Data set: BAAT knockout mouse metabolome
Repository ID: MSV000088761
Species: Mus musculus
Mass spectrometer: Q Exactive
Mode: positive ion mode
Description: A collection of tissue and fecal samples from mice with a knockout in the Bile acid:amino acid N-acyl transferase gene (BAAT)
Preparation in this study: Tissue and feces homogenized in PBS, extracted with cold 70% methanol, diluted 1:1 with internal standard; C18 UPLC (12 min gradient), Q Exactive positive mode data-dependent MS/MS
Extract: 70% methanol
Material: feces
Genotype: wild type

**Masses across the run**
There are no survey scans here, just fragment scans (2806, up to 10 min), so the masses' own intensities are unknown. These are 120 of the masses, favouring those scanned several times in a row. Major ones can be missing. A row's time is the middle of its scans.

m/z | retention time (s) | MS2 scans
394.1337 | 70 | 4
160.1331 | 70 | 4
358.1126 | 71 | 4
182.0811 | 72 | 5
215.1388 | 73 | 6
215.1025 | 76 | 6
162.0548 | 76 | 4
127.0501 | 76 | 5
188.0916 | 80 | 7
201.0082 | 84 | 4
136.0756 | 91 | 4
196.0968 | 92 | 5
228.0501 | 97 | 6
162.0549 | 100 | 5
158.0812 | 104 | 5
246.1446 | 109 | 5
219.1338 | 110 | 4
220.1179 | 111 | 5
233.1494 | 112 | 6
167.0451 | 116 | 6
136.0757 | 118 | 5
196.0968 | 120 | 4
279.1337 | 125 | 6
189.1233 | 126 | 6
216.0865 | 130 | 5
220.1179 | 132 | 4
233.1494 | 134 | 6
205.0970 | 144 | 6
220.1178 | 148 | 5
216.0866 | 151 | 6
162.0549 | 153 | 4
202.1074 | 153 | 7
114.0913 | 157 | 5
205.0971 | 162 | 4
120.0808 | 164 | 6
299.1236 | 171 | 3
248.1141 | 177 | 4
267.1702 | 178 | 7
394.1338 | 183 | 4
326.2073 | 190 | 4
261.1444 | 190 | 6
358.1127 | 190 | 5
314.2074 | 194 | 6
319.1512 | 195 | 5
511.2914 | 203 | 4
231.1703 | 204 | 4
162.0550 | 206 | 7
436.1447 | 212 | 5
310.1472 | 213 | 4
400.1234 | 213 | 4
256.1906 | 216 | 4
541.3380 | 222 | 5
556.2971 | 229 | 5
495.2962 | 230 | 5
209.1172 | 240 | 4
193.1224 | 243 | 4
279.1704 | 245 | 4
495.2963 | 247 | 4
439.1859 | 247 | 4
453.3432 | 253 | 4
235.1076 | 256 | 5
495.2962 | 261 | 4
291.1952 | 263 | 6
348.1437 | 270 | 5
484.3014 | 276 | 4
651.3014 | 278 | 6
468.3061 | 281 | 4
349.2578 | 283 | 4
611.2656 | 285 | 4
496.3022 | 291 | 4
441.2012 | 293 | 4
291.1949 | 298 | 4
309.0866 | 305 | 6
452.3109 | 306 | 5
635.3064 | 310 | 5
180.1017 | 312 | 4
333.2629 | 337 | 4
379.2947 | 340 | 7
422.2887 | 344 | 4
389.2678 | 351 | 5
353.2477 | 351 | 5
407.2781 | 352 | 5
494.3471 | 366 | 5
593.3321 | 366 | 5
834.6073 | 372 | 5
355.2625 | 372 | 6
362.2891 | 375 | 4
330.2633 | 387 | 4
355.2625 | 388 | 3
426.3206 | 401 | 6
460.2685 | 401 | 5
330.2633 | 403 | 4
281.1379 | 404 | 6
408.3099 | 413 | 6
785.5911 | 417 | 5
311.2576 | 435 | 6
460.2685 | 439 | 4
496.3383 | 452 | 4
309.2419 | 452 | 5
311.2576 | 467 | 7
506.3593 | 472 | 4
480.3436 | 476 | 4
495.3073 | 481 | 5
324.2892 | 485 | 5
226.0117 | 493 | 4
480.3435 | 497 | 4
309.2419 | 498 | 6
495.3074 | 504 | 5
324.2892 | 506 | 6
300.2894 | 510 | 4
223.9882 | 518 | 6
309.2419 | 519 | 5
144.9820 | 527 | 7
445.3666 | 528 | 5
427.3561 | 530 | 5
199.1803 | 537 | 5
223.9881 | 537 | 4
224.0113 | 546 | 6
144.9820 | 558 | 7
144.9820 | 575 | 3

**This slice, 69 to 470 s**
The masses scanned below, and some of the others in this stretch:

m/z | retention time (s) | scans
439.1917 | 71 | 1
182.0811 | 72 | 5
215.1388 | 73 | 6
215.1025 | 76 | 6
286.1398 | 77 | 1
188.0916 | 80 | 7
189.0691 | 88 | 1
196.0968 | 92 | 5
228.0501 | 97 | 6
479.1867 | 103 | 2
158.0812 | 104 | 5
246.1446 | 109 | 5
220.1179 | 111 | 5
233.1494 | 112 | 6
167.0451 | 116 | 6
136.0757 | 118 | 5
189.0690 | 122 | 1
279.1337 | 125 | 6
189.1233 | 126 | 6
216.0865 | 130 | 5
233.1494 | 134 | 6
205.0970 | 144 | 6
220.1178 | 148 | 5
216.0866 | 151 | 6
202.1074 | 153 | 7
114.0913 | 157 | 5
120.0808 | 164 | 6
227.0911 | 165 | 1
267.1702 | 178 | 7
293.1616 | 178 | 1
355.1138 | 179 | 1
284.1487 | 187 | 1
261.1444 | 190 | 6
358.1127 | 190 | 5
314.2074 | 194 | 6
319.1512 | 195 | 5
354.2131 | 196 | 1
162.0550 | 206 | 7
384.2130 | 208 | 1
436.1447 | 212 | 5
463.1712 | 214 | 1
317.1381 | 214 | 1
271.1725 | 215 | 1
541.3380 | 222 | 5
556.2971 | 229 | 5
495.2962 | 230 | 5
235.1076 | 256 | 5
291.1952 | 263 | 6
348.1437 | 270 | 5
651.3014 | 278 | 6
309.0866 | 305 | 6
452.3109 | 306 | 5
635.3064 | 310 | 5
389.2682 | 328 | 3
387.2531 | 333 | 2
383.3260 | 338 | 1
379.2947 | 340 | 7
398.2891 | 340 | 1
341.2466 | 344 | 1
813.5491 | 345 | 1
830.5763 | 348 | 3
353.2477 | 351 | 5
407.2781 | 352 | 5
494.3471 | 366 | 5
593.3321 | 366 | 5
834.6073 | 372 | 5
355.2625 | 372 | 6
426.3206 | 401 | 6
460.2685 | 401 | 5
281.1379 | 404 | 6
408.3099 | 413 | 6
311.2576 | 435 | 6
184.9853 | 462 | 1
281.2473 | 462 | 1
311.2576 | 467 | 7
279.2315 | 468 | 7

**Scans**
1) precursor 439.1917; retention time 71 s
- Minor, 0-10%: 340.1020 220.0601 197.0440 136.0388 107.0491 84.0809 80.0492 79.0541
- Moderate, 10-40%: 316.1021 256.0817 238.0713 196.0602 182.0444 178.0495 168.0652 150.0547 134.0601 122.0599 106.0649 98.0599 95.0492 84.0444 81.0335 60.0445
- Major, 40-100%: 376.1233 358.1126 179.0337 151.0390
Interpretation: Ion C17H31N2O11+, likely [M+NH4]+ of C17H27NO11; structure open. Estimated probability 0.89.
Peaks: 376.1233: C15H22NO10+; 358.1126: C15H20NO9+; 340.1020: C15H18NO8+; 238.0713: C11H12NO5+; 220.0601: C11H10NO4+; 197.0440: C9H9O5+; 196.0602: C9H10NO4+; 182.0444: C8H8NO4+; 179.0337: C9H7O4+; 178.0495: C9H8NO3+; 168.0652: C8H10NO3+; 151.0390: C8H7O3+; 150.0547: C8H8NO2+; 136.0388: C7H6NO2+; 134.0601: C8H8NO+; 122.0599: C7H8NO+; 107.0491: C7H7O+; 106.0649: C7H8N+; 98.0599: C5H8NO+; 95.0492: C6H7O+; 84.0809: C5H10N+; 84.0444: C4H6NO+; 81.0335: C5H5O+; 80.0492: C5H6N+; 79.0541: C6H7+; 60.0445: C2H6NO+

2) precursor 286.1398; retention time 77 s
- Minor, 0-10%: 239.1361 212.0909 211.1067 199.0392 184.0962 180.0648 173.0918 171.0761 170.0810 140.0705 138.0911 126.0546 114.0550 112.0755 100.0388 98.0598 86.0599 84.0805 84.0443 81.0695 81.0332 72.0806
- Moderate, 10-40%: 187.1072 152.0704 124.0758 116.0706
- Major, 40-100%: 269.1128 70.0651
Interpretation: Best ion formula, uncertain: C12H20N3O5+. Estimated probability 0.67.
Peaks: 269.1128: C12H17N2O5+ (NH3 lost); 211.1067: C10H15N2O3+ (C2H5NO2 lost); 187.1072: C8H15N2O3+ (C4H5NO2 lost); 180.0648: C9H10NO3+; 173.0918: C7H13N2O3+; 170.0810: C8H12NO3+; 152.0704: C8H10NO2+; 140.0705: C7H10NO2+; 138.0911: C8H12NO+; 124.0758: C7H10NO+; 116.0706: C5H10NO2+; 114.0550: C5H8NO2+; 112.0755: C6H10NO+; 100.0388: C4H6NO2+; 86.0599: C4H8NO+; 84.0805: C5H10N+; 70.0651: C4H8N+

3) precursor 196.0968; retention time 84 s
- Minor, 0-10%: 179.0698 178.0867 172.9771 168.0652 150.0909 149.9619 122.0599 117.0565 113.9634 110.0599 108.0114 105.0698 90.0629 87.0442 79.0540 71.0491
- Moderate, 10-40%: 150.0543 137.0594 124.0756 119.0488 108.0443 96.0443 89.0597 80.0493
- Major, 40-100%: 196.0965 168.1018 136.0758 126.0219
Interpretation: Best ion formula, uncertain: C10H14NO3+. Estimated probability 0.79.
Peaks: 196.0965: C10H14NO3+ (precursor); 179.0698: C10H11O3+ (NH3 lost); 178.0867: C10H12NO2+ (H2O lost); 168.1018: C9H14NO2+ (CO lost); 168.0652: C8H10NO3+ (C2H4 lost); 150.0909: C9H12NO+ (CH2O2 lost); 150.0543: C8H8NO2+ (C2H6O lost); 137.0594: C8H9O2+ (C2H5NO lost); 136.0758: C8H10NO+ (C2H4O2 lost); 124.0756: C7H10NO+ (C3H4O2 lost); 122.0599: C7H8NO+ (C3H6O2 lost); 119.0488: C8H7O+ (C2H7NO2 lost); 117.0565: C8H7N+•; 110.0599: C6H8NO+ (C4H6O2 lost); 108.0443: C6H6NO+ (C4H8O2 lost); 105.0698: C8H9+ (C2H5NO3 lost); 96.0443: C5H6NO+; 89.0597: C4H9O2+; 87.0442: C4H7O2+; 80.0493: C5H6N+; 79.0540: C6H7+; 71.0491: C4H7O+

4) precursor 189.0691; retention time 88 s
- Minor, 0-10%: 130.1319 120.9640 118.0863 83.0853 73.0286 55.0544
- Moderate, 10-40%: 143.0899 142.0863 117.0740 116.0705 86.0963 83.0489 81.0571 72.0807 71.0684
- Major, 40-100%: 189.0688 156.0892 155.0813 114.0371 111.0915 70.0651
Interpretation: Best ion formula, uncertain: C7H13N2O2S+. Estimated probability 0.75.
Peaks: 189.0688: C7H13N2O2S+ (precursor); 155.0813: C7H11N2O2+ (H2S lost); 142.0863: C7H12NO2+ (HNS lost); 118.0863: C5H12NO2+ (C2HNS lost); 117.0740: C6H13S+ (CN2O2 lost); 116.0705: C5H10NO2+ (C2H3NS lost); 114.0371: C5H8NS+ (C2H5NO2 lost); 111.0915: C6H11N2+ (CH2O2S lost); 86.0963: C5H12N+; 83.0853: C6H11+; 83.0489: C5H7O+; 73.0286: C3H5O2+; 72.0807: C4H10N+; 70.0651: C4H8N+; 55.0544: C4H7+

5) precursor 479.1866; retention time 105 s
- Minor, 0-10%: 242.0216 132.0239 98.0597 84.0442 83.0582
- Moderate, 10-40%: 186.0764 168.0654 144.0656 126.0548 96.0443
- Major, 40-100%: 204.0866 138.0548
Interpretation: Likely (NAG)(NAM)-None, CC(=O)NC1C(OC2C(CO)OC(O)C(NC(C)=O)C2OC(C)C(=O)O)OC(CO)C(O)C1O or a close isomer (C19H32N2O13, [M+H-H2O]+). Estimated probability 0.82. Class: Organooxygen compounds.
Peaks: 204.0866: C8H14NO5+; 186.0764: C8H12NO4+; 168.0654: C8H10NO3+; 144.0656: C6H10NO3+; 138.0548: C7H8NO2+; 126.0548: C6H8NO2+; 98.0597: C5H8NO+; 96.0443: C5H6NO+; 84.0442: C4H6NO+
Possible structures (probability): 0.48 (NAG)(NAM)-None, CC(=O)NC1C(OC2C(CO)OC(O)C(NC(C)=O)C2OC(C)C(=O)O)OC(CO)C(O)C1O as [M+H-H2O]+; 0.07 (NAG)(anNAM)-None, CC(=O)NC1C(OC2C3COC(O3)C(NC(C)=O)C2OC(C)C(=O)O)OC(CO)C(O)C1O as [M+H]+; 0.07 beta-MurNAc-(1->4)-GlcpNAc, CC(=O)NC1C(O)OC(CO)C(OC2OC(CO)C(O)C(OC(C)C(=O)O)C2NC(C)=O)C1O as [M+H-H2O]+; 0.03 CC(=O)NC1C(OC(=O)C(C)OC2C(O)C(CO)OC(O)C2NC(C)=O)OC(CO)C(O)C1O as [M+H-H2O]+; 0.35 other

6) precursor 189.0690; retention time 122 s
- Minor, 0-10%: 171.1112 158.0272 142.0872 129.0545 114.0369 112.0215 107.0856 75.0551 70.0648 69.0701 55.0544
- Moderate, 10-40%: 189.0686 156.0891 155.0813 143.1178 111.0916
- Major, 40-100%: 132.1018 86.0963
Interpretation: Precursor loses H2S to 155.0813. By mass alone: 155.0813 C7H11N2O2+, 111.0916 C6H11N2+, 86.0963 C5H12N+.

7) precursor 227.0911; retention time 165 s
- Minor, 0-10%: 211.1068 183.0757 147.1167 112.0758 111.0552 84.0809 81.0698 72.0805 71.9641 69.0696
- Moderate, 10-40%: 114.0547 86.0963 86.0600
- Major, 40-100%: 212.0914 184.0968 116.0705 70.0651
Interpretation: By mass alone: 116.0705 C5H10NO2+, 86.0600 C4H8NO+, 70.0651 C4H8N+.

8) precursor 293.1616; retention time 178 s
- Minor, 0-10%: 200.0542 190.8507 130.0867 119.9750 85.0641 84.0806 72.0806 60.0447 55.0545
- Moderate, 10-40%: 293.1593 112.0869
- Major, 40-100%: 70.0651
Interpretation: Best ion formula, uncertain: C14H21N4O3+. Estimated probability 0.58.
Peaks: 293.1593: C14H21N4O3+ (precursor); 112.0869: C5H10N3+; 84.0806: C5H10N+; 70.0651: C4H8N+

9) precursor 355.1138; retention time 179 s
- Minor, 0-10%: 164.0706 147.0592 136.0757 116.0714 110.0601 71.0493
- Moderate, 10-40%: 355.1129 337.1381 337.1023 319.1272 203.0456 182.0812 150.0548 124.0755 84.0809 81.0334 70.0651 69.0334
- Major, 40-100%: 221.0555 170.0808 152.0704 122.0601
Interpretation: Best ion formula, uncertain: C15H19N2O8+. Estimated probability 0.50.
Peaks: 355.1129: C15H19N2O8+ (precursor); 337.1023: C15H17N2O7+ (H2O lost); 221.0555: C10H9N2O4+; 203.0456: C10H7N2O3+; 182.0812: C9H12NO3+; 170.0808: C8H12NO3+; 164.0706: C9H10NO2+; 152.0704: C8H10NO2+; 150.0548: C8H8NO2+; 136.0757: C8H10NO+; 124.0755: C7H10NO+; 122.0601: C7H8NO+; 116.0714: C5H10NO2+; 110.0601: C6H8NO+; 84.0809: C5H10N+; 81.0334: C5H5O+; 71.0493: C4H7O+; 70.0651: C4H8N+; 69.0334: C4H5O+

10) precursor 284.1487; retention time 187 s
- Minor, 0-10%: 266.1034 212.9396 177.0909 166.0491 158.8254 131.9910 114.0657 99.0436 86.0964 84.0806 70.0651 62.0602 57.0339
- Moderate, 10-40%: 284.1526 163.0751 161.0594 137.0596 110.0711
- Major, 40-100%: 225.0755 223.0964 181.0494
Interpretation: Best ion formula, uncertain: C14H22NO5+. This ion alone may not settle the call. Estimated probability 0.79.
Peaks: 225.0755: C11H13O5+ (C3H9N lost); 223.0964: C12H15O4+ (C2H7NO lost); 181.0494: C9H9O4+; 177.0909: C11H13O2+; 166.0491: C8H8NO3+; 163.0751: C10H11O2+; 137.0596: C8H9O2+; 99.0436: C5H7O2+; 86.0964: C5H12N+; 84.0806: C5H10N+; 70.0651: C4H8N+; 62.0602: C2H8NO+; 57.0339: C3H5O+

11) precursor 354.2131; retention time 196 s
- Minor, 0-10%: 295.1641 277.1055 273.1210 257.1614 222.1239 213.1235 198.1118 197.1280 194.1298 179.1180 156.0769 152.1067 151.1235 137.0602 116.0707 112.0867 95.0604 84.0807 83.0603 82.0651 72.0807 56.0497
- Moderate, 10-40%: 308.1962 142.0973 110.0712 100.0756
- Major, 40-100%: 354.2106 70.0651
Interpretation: Candidate ion formulas, none certain: C16H28N5O4+ 0.43. By mass alone: 156.0769 C6H10N3O2+, 152.1067 C9H14NO+, 142.0973 C6H12N3O+, 137.0602 C8H9O2+, 116.0707 C5H10NO2+, 112.0867 C5H10N3+, 110.0712 C5H8N3+, 100.0756 C5H10NO+, 95.0604 C5H7N2+, 84.0807 C5H10N+, 83.0603 C4H7N2+, 82.0651 C5H8N+, 70.0651 C4H8N+.

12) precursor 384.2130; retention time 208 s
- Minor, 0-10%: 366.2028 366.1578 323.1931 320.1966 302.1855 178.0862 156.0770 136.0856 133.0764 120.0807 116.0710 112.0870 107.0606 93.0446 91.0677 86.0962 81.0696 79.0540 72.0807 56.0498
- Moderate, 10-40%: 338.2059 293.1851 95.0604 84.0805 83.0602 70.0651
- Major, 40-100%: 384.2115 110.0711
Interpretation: Ion C18H30N3O6+, likely [M+H]+ of C18H29N3O6; structure open. Estimated probability 0.78.
Peaks: 384.2115: C18H30N3O6+ (precursor); 366.2028: C18H28N3O5+ (H2O lost); 338.2059: C17H28N3O4+ (CH2O2 lost); 320.1966: C17H26N3O3+ (CH2O2 + H2O lost); 302.1855: C17H24N3O2+; 293.1851: C16H25N2O3+ (C2H5NO3 lost); 178.0862: C10H12NO2+; 156.0770: C6H10N3O2+; 133.0764: C8H9N2+; 120.0807: C8H10N+; 116.0710: C5H10NO2+; 112.0870: C5H10N3+; 110.0711: C5H8N3+; 107.0606: C6H7N2+; 95.0604: C5H7N2+; 93.0446: C5H5N2+; 86.0962: C5H12N+; 84.0805: C5H10N+; 83.0602: C4H7N2+; 81.0696: C6H9+; 79.0540: C6H7+; 72.0807: C4H10N+; 70.0651: C4H8N+; 56.0498: C3H6N+
Possible structures for C18H29N3O6 [M+H]+ (probability): 0.12 O=C(O)CCCCCCCCCC(O)C(=O)NC(Cc1cnc[nH]1)C(=O)O (in silico); 0.03 O=C(CCCCCCCC(=O)OCCCO)NC(Cc1c[nH]cn1)C(=O)O (in silico); 0.85 other

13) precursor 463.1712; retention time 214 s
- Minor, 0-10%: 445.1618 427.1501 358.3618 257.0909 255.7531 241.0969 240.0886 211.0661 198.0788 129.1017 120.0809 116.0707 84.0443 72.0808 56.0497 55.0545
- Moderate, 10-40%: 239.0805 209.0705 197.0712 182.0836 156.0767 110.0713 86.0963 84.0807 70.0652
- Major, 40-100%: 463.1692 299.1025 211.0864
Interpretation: Candidate ion formulas, none certain: C23H23N6O5+ 0.39. By mass alone: 156.0767 C6H10N3O2+, 110.0713 C5H8N3+, 86.0963 C5H12N+, 84.0807 C5H10N+, 72.0808 C4H10N+, 70.0652 C4H8N+.

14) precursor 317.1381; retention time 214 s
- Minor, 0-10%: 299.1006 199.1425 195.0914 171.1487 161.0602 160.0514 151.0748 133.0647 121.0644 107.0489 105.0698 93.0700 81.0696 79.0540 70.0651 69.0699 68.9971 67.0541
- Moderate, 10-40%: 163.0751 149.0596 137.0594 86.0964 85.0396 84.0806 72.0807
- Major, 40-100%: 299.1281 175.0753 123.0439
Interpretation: Precursor loses H2O to 299.1281. By mass alone: 171.1487 C9H19N2O+, 123.0439 C7H7O2+, 86.0964 C5H12N+, 85.0396 C3H5N2O+, 84.0806 C5H10N+, 81.0696 C6H9+, 72.0807 C4H10N+, 70.0651 C4H8N+, 67.0541 C5H7+.

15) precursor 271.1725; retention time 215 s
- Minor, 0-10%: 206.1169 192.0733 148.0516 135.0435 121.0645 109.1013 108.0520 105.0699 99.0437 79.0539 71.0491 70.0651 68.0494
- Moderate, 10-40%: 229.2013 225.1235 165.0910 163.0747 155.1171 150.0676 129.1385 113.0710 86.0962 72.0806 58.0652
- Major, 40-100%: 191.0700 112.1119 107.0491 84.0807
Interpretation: By mass alone: 129.1385 C7H17N2+, 112.1119 C7H14N+, 109.1013 C8H13+, 99.0437 C5H7O2+, 86.0962 C5H12N+, 84.0807 C5H10N+, 79.0539 C6H7+, 72.0806 C4H10N+, 71.0491 C4H7O+, 70.0651 C4H8N+, 68.0494 C4H6N+, 58.0652 C3H8N+.

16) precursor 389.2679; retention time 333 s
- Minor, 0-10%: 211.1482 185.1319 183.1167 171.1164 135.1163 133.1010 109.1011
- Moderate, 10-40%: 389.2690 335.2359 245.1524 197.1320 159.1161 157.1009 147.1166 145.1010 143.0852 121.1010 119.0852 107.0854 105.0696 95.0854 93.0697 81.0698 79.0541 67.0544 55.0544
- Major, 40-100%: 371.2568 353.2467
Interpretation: Composition C24H37O4+; not identified further. Estimated probability 1.00. Class: Steroids and steroid derivatives.
Peaks: 389.2690: C24H37O4+ (precursor); 371.2568: C24H35O3+ (H2O lost); 353.2467: C24H33O2+ (2 H2O lost); 335.2359: C24H31O+ (3 H2O lost); 245.1524: C16H21O2+; 211.1482: C16H19+; 197.1320: C15H17+; 185.1319: C14H17+; 183.1167: C14H15+; 171.1164: C13H15+; 159.1161: C12H15+; 157.1009: C12H13+; 147.1166: C11H15+; 145.1010: C11H13+; 143.0852: C11H11+; 135.1163: C10H15+; 133.1010: C10H13+; 121.1010: C9H13+; 119.0852: C9H11+; 109.1011: C8H13+; 107.0854: C8H11+; 105.0696: C8H9+; 95.0854: C7H11+; 93.0697: C7H9+; 81.0698: C6H9+; 79.0541: C6H7+; 67.0544: C5H7+; 55.0544: C4H7+

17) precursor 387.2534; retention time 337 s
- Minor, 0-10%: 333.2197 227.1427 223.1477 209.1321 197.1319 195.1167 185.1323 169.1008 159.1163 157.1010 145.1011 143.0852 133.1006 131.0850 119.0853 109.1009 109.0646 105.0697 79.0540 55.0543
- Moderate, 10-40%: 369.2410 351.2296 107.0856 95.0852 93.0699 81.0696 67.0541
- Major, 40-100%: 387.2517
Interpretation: Composition C24H35O4+; not identified further. Estimated probability 0.94.
Peaks: 387.2517: C24H35O4+ (precursor); 369.2410: C24H33O3+ (H2O lost); 333.2197: C24H29O+ (3 H2O lost); 227.1427: C16H19O+; 223.1477: C17H19+; 209.1321: C16H17+; 197.1319: C15H17+; 195.1167: C15H15+; 185.1323: C14H17+; 169.1008: C13H13+; 159.1163: C12H15+; 157.1010: C12H13+; 145.1011: C11H13+; 143.0852: C11H11+; 133.1006: C10H13+; 131.0850: C10H11+; 119.0853: C9H11+; 109.1009: C8H13+; 109.0646: C7H9O+; 107.0856: C8H11+; 105.0697: C8H9+; 95.0852: C7H11+; 93.0699: C7H9+; 81.0696: C6H9+; 79.0540: C6H7+; 67.0541: C5H7+; 55.0543: C4H7+
Possible structures (probability): 0.06 CC(CCC(=O)O)C1CCC2=C3C(=CC(O)C21C)C1(C)CCC(O)CC1CC3O as [M+H-H2O]+; 0.06 3,12-Dioxo-5beta-chol-14-en-24-oic Acid, CC(CCC(=O)O)C1CC=C2C3CCC4CC(=O)CCC4(C)C3CC(=O)C21C as [M+H]+; 0.04 3alpha,12alpha-Dihydroxy-6-oxo-5beta-chol-7-en-24-oic Acid, CC(CCC(=O)O)C1CCC2C3=CC(=O)C4CC(O)CCC4(C)C3CC(O)C21C as [M+H-H2O]+; 0.84 other

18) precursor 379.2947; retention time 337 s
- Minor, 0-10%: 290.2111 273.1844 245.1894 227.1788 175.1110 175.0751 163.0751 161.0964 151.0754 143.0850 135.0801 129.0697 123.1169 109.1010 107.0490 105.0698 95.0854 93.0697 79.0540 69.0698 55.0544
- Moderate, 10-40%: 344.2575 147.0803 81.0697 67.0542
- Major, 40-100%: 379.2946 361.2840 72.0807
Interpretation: Best ion formula, uncertain: C22H39N2O3+. Estimated probability 0.78.
Peaks: 379.2946: C22H39N2O3+ (precursor); 361.2840: C22H37N2O2+ (H2O lost); 344.2575: C22H34NO2+ (H2O + NH3 lost); 290.2111: C18H28NO2+ (C4H11NO lost); 245.1894: C17H25O+; 175.1110: C12H15O+; 175.0751: C11H11O2+; 163.0751: C10H11O2+; 161.0964: C11H13O+; 151.0754: C9H11O2+; 147.0803: C10H11O+; 143.0850: C11H11+; 135.0801: C9H11O+; 129.0697: C10H9+; 123.1169: C9H15+; 109.1010: C8H13+; 107.0490: C7H7O+; 105.0698: C8H9+; 95.0854: C7H11+; 93.0697: C7H9+; 81.0697: C6H9+; 79.0540: C6H7+; 72.0807: C4H10N+; 69.0698: C5H9+; 67.0542: C5H7+; 55.0544: C4H7+

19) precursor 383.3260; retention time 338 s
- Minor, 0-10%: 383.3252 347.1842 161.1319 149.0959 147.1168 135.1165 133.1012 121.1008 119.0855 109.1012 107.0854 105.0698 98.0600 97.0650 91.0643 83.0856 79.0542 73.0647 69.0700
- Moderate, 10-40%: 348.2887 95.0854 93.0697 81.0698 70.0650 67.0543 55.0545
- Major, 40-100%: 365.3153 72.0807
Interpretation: Ion C22H43N2O3+, likely [M+H]+ of C22H42N2O3; structure open. Estimated probability 0.99.
Peaks: 383.3252: C22H43N2O3+ (precursor); 365.3153: C22H41N2O2+ (H2O lost); 348.2887: C22H38NO2+ (H2O + NH3 lost); 133.1012: C10H13+; 119.0855: C9H11+; 107.0854: C8H11+; 105.0698: C8H9+; 95.0854: C7H11+; 93.0697: C7H9+; 81.0698: C6H9+; 79.0542: C6H7+; 73.0647: C4H9O+; 72.0807: C4H10N+; 70.0650: C4H8N+; 69.0700: C5H9+; 67.0543: C5H7+; 55.0545: C4H7+

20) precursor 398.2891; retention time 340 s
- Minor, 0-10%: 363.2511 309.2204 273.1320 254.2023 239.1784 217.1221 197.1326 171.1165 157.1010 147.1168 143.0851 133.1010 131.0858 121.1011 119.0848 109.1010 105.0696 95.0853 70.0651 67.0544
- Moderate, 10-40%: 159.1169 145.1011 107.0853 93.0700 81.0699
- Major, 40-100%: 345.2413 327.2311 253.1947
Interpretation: Composition C22H40NO5+; not identified further. Estimated probability 1.00. Class: Steroids and steroid derivatives.
Peaks: 363.2511: C22H35O4+ (H2O + NH3 lost); 345.2413: C22H33O3+ (2 H2O + NH3 lost); 327.2311: C22H31O2+; 309.2204: C22H29O+; 253.1947: C19H25+; 217.1221: C14H17O2+; 197.1326: C15H17+; 171.1165: C13H15+; 159.1169: C12H15+; 157.1010: C12H13+; 147.1168: C11H15+; 145.1011: C11H13+; 143.0851: C11H11+; 133.1010: C10H13+; 131.0858: C10H11+; 121.1011: C9H13+; 119.0848: C9H11+; 109.1010: C8H13+; 107.0853: C8H11+; 105.0696: C8H9+; 95.0853: C7H11+; 93.0700: C7H9+; 81.0699: C6H9+; 67.0544: C5H7+

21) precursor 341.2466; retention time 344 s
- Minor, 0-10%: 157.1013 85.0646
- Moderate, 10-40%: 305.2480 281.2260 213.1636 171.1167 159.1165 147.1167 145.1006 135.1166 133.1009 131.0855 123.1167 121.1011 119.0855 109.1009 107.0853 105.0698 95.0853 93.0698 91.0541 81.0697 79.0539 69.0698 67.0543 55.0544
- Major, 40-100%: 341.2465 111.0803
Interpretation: Composition C23H33O2+; not identified further. Estimated probability 0.99.
Peaks: 341.2465: C23H33O2+ (precursor); 281.2260: C21H29+ (C2H4O2 lost); 213.1636: C16H21+; 171.1167: C13H15+; 159.1165: C12H15+; 157.1013: C12H13+; 147.1167: C11H15+; 145.1006: C11H13+; 135.1166: C10H15+; 133.1009: C10H13+; 131.0855: C10H11+; 123.1167: C9H15+; 121.1011: C9H13+; 119.0855: C9H11+; 111.0803: C7H11O+; 109.1009: C8H13+; 107.0853: C8H11+; 105.0698: C8H9+; 95.0853: C7H11+; 93.0698: C7H9+; 91.0541: C7H7+; 85.0646: C5H9O+; 81.0697: C6H9+; 79.0539: C6H7+; 69.0698: C5H9+; 67.0543: C5H7+; 55.0544: C4H7+

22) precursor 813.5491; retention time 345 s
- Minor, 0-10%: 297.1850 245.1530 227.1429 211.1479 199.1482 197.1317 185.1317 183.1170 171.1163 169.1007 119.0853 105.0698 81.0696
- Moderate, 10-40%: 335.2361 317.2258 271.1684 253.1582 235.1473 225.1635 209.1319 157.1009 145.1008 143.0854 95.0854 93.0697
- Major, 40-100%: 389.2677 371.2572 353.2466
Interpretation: Composition C48H77O10+; not identified further. Estimated probability 1.00. Class: Steroids and steroid derivatives.
Peaks: 389.2677: C24H37O4+; 371.2572: C24H35O3+; 353.2466: C24H33O2+; 335.2361: C24H31O+; 317.2258: C24H29+; 297.1850: C20H25O2+; 271.1684: C18H23O2+; 253.1582: C18H21O+; 245.1530: C16H21O2+; 235.1473: C18H19+; 227.1429: C16H19O+; 225.1635: C17H21+; 211.1479: C16H19+; 209.1319: C16H17+; 199.1482: C15H19+; 197.1317: C15H17+; 185.1317: C14H17+; 183.1170: C14H15+; 171.1163: C13H15+; 169.1007: C13H13+; 157.1009: C12H13+; 145.1008: C11H13+; 143.0854: C11H11+; 119.0853: C9H11+; 105.0698: C8H9+; 95.0854: C7H11+; 93.0697: C7H9+; 81.0696: C6H9+

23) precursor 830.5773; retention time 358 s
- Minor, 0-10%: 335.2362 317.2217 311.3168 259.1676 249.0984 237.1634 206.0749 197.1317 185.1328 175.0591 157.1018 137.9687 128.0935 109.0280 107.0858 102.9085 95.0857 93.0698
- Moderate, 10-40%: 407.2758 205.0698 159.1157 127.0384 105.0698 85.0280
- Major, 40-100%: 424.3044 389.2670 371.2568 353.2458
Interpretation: Likely 3-Dehydrocholic acid, CC(CCC(=O)O)C1CCC2C3C(O)CC4CC(=O)CCC4(C)C3CC(O)C12C or a close isomer (C24H38O5, [2M+NH4]+). Estimated probability 0.78. Class: Steroids and steroid derivatives. This ion alone may not settle the call.
Peaks: 424.3044: C24H42NO5+; 389.2670: C24H37O4+; 371.2568: C24H35O3+; 353.2458: C24H33O2+; 335.2362: C24H31O+; 237.1634: C18H21+; 205.0698: C8H13O6+; 197.1317: C15H17+; 185.1328: C14H17+; 175.0591: C7H11O5+; 159.1157: C12H15+; 157.1018: C12H13+; 127.0384: C6H7O3+; 109.0280: C6H5O2+; 107.0858: C8H11+; 105.0698: C8H9+; 95.0857: C7H11+; 93.0698: C7H9+; 85.0280: C4H5O2+

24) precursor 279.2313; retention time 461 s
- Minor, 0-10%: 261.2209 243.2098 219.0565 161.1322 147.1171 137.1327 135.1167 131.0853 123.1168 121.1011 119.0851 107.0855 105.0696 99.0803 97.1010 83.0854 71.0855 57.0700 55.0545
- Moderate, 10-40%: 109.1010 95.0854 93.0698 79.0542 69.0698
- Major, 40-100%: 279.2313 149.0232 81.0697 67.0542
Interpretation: Composition C18H31O2+; not identified further. Estimated probability 1.00.
Peaks: 279.2313: C18H31O2+ (precursor); 261.2209: C18H29O+ (H2O lost); 147.1171: C11H15+; 137.1327: C10H17+; 135.1167: C10H15+; 131.0853: C10H11+; 123.1168: C9H15+; 121.1011: C9H13+; 109.1010: C8H13+; 107.0855: C8H11+; 105.0696: C8H9+; 99.0803: C6H11O+; 97.1010: C7H13+; 95.0854: C7H11+; 93.0698: C7H9+; 83.0854: C6H11+; 81.0697: C6H9+; 79.0542: C6H7+; 71.0855: C5H11+; 69.0698: C5H9+; 67.0542: C5H7+; 57.0700: C4H9+; 55.0545: C4H7+

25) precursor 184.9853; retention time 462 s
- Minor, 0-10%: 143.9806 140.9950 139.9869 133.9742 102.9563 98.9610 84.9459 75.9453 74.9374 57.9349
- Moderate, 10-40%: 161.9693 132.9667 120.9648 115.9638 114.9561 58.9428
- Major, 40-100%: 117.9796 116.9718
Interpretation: Likely inorganic or metal-containing ion. Estimated probability 0.80.

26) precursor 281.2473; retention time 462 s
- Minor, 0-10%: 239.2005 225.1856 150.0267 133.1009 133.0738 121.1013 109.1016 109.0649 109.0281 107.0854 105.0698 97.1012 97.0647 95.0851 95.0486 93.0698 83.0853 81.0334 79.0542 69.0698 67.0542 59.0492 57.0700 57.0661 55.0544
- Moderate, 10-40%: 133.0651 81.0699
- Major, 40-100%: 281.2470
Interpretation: Composition C18H33O2+; not identified further. Estimated probability 0.99.
Peaks: 281.2470: C18H33O2+ (precursor); 239.2005: C15H27O2+ (C3H6 lost); 225.1856: C14H25O2+ (C4H8 lost); 133.1009: C10H13+; 121.1013: C9H13+; 109.1016: C8H13+; 109.0649: C7H9O+; 107.0854: C8H11+; 105.0698: C8H9+; 97.1012: C7H13+; 97.0647: C6H9O+; 95.0851: C7H11+; 95.0486: C6H7O+; 93.0698: C7H9+; 83.0853: C6H11+; 81.0699: C6H9+; 81.0334: C5H5O+; 79.0542: C6H7+; 69.0698: C5H9+; 67.0542: C5H7+; 59.0492: C3H7O+; 57.0700: C4H9+; 55.0544: C4H7+

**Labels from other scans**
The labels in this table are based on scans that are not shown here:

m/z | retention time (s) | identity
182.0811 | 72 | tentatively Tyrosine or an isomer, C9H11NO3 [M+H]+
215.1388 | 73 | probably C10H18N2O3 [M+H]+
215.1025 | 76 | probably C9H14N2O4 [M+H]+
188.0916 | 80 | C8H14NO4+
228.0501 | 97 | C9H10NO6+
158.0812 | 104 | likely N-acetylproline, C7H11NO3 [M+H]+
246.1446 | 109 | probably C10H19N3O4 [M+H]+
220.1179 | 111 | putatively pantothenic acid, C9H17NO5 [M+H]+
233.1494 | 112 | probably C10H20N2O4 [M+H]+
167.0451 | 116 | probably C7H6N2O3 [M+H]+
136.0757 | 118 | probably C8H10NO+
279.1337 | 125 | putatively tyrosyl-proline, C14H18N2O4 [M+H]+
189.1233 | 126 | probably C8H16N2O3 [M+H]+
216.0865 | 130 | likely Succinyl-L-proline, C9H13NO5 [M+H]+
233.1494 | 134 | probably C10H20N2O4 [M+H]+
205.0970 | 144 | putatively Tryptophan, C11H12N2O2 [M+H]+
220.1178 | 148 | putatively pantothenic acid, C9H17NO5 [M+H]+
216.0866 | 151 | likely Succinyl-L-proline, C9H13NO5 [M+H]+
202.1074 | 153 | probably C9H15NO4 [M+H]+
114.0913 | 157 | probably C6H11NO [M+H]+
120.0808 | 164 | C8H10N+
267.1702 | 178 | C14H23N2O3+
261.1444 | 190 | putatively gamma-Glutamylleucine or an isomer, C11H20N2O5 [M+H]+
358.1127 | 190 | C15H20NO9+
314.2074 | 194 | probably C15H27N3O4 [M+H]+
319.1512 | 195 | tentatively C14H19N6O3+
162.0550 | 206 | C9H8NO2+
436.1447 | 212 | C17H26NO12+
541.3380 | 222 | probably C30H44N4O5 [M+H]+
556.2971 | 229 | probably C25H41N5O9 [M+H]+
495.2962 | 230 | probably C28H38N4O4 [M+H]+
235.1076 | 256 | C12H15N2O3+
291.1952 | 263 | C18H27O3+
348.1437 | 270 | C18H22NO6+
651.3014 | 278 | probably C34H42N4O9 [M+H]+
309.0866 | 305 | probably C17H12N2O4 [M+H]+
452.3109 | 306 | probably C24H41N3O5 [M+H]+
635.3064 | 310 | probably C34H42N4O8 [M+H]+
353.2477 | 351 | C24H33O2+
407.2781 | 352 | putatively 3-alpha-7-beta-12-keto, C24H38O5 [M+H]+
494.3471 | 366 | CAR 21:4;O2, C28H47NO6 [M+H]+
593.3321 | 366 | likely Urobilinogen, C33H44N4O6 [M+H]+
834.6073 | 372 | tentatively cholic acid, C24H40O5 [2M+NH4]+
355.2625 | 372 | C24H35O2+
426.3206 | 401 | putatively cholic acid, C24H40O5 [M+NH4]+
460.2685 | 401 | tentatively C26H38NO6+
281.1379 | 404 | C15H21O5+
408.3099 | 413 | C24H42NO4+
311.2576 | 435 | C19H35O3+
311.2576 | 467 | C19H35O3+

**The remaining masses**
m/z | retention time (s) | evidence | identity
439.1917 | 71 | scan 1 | probably C17H27NO11 [M+NH4]+
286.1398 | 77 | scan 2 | tentatively C12H20N3O5+
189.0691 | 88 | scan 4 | tentatively C7H13N2O2S+
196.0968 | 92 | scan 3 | tentatively C10H14NO3+
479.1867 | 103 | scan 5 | likely (NAG)(NAM)-None or an isomer, C19H32N2O13 [M+H-H2O]+
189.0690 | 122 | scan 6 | unlabelled
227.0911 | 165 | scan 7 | unlabelled
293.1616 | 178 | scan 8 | tentatively C14H21N4O3+
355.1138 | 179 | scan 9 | tentatively C15H19N2O8+
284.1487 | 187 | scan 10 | tentatively C14H22NO5+
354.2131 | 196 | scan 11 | unlabelled
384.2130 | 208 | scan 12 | probably C18H29N3O6 [M+H]+
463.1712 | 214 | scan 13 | unlabelled
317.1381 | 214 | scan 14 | unlabelled
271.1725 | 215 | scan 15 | unlabelled
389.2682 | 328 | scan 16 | C24H37O4+
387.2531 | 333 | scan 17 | C24H35O4+
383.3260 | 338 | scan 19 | probably C22H42N2O3 [M+H]+
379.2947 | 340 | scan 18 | tentatively C22H39N2O3+
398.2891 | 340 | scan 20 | C22H40NO5+
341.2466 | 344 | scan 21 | C23H33O2+
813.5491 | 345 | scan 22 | C48H77O10+
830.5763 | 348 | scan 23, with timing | likely 3-Dehydrocholic acid or an isomer, C24H38O5 [2M+NH4]+, though it may just be [2M+NH4]+ of the molecule that gives 407.2781 (putatively 3-alpha-7-beta-12-keto)
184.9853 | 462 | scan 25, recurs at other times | probably an inorganic or metal-containing ion (perhaps background, or a peak's tail)
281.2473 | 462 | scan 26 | C18H33O2+
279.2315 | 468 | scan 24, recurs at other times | C18H31O2+ (perhaps background, or a peak's tail)